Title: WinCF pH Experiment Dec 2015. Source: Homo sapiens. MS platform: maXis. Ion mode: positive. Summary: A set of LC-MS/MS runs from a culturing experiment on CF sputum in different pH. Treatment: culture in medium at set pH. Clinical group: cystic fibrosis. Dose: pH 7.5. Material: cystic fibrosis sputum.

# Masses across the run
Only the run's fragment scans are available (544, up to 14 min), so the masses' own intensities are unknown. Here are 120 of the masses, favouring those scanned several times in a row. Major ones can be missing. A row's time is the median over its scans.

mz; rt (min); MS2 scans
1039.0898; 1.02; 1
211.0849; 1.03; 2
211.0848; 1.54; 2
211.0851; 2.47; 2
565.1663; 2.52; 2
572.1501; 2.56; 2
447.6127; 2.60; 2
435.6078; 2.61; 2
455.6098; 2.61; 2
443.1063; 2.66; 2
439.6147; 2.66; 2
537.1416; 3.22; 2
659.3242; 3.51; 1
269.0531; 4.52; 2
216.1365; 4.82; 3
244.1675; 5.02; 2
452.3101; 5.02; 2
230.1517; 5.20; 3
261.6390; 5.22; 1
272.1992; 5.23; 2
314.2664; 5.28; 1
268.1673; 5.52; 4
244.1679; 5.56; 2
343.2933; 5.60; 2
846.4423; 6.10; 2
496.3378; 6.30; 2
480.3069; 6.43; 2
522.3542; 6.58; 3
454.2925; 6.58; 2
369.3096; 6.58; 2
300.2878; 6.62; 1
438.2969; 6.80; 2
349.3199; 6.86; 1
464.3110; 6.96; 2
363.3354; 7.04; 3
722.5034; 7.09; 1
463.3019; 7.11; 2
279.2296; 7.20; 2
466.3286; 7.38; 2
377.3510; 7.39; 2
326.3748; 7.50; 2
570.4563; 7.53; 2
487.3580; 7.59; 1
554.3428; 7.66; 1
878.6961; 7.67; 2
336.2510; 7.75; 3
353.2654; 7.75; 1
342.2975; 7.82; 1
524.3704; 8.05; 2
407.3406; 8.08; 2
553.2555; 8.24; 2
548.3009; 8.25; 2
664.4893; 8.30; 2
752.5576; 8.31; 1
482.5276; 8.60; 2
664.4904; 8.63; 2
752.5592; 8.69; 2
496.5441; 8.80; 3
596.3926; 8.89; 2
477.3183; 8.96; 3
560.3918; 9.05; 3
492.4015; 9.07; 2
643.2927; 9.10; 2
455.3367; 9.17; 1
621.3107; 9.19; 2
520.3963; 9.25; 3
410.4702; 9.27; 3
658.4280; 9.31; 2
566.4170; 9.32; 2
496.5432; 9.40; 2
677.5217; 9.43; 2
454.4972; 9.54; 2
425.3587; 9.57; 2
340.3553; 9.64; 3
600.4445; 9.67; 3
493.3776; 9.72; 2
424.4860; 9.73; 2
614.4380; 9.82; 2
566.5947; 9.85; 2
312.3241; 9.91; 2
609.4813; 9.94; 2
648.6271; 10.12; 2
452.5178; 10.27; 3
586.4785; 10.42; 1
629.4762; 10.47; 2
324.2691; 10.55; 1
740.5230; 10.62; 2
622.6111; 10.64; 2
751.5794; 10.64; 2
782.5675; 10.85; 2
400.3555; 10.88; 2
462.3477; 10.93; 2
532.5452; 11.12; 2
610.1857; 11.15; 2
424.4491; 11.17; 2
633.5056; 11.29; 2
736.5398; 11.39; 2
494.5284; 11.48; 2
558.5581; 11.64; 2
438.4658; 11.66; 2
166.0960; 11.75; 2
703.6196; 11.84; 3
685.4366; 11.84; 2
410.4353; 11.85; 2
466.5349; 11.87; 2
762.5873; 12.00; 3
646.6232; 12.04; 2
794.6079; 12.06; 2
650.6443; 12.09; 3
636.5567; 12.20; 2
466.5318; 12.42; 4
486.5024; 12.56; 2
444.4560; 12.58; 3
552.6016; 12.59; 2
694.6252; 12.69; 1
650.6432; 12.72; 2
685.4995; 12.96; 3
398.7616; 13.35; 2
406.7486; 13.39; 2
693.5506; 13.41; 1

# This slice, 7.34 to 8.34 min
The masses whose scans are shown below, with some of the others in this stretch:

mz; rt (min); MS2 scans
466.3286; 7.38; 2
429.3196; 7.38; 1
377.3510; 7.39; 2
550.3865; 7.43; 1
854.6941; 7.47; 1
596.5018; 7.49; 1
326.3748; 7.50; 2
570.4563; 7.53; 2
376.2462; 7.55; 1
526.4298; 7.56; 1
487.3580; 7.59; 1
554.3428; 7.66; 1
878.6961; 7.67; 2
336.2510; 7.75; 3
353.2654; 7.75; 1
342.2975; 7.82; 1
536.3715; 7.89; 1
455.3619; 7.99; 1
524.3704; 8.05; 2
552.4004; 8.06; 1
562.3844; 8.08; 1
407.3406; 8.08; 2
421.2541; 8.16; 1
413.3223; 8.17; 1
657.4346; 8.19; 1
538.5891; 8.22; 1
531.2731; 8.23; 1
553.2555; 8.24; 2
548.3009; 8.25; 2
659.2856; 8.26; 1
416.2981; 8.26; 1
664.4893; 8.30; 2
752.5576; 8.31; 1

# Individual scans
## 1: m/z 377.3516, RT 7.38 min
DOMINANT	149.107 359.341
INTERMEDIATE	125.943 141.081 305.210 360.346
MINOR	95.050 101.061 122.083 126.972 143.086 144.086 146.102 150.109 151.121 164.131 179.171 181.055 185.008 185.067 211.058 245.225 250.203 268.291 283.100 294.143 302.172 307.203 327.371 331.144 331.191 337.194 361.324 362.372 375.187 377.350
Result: Ion formula probably C24H45N2O+. A better scan would help confirm this. (p = 0.82)

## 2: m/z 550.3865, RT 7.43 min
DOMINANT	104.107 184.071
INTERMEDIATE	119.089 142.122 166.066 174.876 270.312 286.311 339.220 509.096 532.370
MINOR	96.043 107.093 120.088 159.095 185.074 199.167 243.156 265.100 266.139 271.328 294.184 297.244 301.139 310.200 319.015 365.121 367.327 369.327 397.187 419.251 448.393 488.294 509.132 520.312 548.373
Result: lysophosphatidylcholine; LPC 20:1; C28H56NO7P; [M+H]+.

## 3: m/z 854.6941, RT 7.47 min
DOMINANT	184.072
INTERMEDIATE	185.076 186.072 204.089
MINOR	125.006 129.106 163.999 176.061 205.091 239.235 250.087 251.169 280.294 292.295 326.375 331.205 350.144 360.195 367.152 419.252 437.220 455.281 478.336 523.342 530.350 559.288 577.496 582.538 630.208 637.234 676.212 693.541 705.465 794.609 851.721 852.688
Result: Lipid: PC O-42:3 (C50H96NO7P, [M+H]+). Only the total of carbons and double bonds is known.

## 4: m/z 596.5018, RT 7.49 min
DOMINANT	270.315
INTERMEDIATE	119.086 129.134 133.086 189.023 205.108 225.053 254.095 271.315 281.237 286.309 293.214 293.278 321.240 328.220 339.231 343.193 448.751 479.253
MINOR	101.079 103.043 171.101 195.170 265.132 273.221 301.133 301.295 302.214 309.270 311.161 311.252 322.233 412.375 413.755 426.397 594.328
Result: Ranked ion formulas (unconfirmed): C39H66NO3+, score 0.29. Small ions: 133.086 C6H13O3+, 119.086 C9H11+.

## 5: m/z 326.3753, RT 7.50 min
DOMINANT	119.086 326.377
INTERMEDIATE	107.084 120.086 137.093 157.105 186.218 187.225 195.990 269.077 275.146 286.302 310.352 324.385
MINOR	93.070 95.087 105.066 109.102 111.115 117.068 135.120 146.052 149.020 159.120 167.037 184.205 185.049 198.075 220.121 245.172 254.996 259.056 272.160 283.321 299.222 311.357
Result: Ion formula probably C22H48N+.

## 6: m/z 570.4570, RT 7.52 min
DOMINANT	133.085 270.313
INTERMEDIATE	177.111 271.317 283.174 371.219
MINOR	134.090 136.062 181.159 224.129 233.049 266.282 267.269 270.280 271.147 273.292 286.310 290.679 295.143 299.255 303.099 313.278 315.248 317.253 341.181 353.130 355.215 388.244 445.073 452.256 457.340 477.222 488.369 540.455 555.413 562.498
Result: Ion formula probably C29H64NO9+. A better scan would help confirm this. (p = 0.56)

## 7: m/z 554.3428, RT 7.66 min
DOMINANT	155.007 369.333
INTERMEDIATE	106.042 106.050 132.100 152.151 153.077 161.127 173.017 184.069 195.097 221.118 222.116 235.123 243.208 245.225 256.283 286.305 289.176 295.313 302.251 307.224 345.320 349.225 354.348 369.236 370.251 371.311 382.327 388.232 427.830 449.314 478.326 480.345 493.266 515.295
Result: Ion formula probably C26H53NO9P+.

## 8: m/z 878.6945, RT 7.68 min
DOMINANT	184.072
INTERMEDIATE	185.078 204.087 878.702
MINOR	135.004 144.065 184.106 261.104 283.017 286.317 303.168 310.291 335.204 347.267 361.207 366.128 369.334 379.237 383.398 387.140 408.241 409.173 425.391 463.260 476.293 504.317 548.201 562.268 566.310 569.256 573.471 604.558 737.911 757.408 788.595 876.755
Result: [M+H]+ of PC O-44:5, C52H96NO7P (rule-based lipid annotation). Sum composition; the individual chains are not resolved.

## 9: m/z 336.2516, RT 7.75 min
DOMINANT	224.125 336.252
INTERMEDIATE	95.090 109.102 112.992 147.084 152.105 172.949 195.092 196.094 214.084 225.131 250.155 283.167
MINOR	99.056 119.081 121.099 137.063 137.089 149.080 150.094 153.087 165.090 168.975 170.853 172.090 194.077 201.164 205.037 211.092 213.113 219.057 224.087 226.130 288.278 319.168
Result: The ion is C20H34NO3+. Much of the strong signal is not assigned to this ion.

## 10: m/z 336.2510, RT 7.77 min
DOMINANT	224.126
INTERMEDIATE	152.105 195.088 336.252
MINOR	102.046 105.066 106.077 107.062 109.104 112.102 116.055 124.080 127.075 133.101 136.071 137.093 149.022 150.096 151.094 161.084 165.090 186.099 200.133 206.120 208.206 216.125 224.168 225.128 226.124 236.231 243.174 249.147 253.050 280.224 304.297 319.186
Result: The ion is C20H34NO3+. (p = 0.97)

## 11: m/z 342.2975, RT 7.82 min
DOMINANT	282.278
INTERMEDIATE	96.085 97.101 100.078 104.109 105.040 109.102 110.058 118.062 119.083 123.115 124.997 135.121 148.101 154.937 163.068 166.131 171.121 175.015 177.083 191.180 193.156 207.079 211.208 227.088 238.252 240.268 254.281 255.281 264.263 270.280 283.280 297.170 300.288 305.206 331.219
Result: The ion is C20H40NO3+. Much of the strong signal is not assigned to this ion.

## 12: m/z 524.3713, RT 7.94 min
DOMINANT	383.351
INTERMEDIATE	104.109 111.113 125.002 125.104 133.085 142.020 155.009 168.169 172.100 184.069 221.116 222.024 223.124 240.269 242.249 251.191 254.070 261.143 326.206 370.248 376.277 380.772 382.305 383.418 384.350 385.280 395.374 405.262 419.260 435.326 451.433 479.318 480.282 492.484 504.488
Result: Ion formula probably C26H55NO7P+. A better scan would help confirm this.

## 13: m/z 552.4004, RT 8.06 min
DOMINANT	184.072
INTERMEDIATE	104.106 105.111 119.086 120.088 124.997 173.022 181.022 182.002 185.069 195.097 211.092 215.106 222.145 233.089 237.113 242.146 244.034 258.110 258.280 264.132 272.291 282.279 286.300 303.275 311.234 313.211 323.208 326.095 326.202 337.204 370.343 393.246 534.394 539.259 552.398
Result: lysophosphatidylcholine; LPC 20:0; C28H58NO7P; [M+H]+.

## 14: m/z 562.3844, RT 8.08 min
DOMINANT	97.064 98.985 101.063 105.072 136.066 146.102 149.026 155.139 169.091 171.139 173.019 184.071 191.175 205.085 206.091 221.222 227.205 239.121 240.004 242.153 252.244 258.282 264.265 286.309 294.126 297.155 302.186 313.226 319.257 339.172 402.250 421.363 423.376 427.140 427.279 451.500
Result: Level 4: C29H57NO7P+.

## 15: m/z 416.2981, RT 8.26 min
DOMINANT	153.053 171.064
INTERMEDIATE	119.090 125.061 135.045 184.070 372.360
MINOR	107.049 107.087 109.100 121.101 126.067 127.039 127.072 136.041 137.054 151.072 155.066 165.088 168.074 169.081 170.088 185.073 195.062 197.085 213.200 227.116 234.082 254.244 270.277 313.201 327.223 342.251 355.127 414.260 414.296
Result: Ion formula probably C22H42NO6+. This spectrum alone may not be enough to confirm it. Much of the strong signal is not assigned to this ion.

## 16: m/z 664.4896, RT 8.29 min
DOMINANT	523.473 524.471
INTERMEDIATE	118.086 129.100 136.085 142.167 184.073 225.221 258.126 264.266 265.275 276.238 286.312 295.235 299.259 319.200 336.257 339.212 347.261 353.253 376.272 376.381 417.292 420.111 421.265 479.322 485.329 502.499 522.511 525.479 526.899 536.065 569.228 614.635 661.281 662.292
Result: Ion formula probably C35H71NO8P+. (p = 0.65) Likely class: Glycerophospholipids.

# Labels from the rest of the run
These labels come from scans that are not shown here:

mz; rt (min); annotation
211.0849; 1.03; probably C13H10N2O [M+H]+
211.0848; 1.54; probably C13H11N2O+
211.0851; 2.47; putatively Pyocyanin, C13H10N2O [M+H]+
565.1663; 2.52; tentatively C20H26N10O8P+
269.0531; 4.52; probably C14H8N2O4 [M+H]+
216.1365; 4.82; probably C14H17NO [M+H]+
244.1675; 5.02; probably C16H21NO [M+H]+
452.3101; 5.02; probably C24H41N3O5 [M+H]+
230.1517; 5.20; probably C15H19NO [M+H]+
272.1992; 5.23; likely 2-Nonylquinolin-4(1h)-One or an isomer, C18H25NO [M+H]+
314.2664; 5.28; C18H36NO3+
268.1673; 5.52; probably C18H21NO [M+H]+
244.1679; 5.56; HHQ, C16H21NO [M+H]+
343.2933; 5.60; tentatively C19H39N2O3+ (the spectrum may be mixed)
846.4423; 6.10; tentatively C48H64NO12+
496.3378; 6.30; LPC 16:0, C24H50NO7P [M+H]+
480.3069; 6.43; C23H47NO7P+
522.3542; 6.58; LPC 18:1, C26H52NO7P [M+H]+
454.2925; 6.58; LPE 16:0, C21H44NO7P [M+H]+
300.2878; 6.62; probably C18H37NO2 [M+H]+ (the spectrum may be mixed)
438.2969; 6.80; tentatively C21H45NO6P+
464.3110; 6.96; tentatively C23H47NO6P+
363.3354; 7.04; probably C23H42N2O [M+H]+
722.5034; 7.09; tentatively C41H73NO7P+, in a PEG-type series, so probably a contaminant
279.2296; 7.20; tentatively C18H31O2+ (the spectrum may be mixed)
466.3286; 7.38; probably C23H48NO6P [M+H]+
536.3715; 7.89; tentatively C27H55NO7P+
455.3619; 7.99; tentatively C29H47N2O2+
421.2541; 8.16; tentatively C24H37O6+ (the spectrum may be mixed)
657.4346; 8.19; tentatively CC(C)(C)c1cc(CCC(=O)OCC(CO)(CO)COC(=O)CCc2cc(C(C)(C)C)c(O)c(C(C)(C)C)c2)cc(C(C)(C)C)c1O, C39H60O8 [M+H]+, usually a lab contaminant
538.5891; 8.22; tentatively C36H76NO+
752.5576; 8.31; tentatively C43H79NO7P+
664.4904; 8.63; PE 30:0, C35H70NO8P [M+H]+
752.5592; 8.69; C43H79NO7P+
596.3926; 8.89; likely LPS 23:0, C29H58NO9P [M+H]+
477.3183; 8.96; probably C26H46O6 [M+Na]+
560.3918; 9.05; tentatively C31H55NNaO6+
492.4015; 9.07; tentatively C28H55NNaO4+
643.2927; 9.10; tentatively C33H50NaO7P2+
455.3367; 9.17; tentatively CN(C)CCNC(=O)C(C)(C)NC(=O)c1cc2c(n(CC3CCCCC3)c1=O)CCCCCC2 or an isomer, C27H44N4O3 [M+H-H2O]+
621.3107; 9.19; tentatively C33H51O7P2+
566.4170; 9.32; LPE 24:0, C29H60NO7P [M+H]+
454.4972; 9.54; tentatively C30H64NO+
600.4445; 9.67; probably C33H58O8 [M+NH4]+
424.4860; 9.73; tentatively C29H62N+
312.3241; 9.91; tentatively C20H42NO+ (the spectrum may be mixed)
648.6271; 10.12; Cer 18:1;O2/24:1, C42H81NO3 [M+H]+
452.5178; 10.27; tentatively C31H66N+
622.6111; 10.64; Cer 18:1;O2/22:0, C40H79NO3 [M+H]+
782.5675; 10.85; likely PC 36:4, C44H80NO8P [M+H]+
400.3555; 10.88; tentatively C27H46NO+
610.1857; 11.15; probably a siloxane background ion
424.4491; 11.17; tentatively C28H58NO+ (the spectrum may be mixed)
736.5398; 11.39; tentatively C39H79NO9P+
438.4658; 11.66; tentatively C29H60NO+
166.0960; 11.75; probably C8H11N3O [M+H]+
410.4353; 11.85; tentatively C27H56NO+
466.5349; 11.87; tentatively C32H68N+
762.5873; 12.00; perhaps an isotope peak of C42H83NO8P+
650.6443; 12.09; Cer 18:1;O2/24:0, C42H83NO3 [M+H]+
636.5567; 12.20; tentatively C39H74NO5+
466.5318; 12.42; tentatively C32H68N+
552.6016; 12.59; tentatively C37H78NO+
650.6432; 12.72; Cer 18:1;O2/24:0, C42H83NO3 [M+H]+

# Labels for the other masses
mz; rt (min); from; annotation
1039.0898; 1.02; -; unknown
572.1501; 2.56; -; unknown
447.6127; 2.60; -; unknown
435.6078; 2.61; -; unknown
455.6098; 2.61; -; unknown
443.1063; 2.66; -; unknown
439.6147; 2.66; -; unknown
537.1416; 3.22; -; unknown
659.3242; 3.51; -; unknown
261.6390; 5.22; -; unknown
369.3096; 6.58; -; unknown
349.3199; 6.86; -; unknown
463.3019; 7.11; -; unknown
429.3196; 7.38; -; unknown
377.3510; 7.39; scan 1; tentatively C24H45N2O+
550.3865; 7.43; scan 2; LPC 20:1, C28H56NO7P [M+H]+
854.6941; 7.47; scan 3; PC O-42:3, C50H96NO7P [M+H]+
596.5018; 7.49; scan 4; unknown
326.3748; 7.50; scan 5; tentatively C22H48N+
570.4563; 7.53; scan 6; tentatively C29H64NO9+
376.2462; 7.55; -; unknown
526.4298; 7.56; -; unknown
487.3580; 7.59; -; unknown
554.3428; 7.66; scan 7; tentatively C26H53NO9P+
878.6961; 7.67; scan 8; PC O-44:5, C52H96NO7P [M+H]+
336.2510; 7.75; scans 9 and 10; probably C20H34NO3+ (the spectrum may be mixed)
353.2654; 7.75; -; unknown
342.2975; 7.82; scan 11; probably C20H40NO3+ (the spectrum may be mixed)
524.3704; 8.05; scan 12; tentatively C26H55NO7P+
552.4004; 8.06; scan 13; LPC 20:0, C28H58NO7P [M+H]+
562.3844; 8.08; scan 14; C29H57NO7P+
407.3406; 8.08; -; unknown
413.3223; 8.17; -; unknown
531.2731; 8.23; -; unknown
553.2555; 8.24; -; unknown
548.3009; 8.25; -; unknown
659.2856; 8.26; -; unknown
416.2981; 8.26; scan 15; tentatively C22H42NO6+ (the spectrum may be mixed)
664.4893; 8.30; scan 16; tentatively C35H71NO8P+
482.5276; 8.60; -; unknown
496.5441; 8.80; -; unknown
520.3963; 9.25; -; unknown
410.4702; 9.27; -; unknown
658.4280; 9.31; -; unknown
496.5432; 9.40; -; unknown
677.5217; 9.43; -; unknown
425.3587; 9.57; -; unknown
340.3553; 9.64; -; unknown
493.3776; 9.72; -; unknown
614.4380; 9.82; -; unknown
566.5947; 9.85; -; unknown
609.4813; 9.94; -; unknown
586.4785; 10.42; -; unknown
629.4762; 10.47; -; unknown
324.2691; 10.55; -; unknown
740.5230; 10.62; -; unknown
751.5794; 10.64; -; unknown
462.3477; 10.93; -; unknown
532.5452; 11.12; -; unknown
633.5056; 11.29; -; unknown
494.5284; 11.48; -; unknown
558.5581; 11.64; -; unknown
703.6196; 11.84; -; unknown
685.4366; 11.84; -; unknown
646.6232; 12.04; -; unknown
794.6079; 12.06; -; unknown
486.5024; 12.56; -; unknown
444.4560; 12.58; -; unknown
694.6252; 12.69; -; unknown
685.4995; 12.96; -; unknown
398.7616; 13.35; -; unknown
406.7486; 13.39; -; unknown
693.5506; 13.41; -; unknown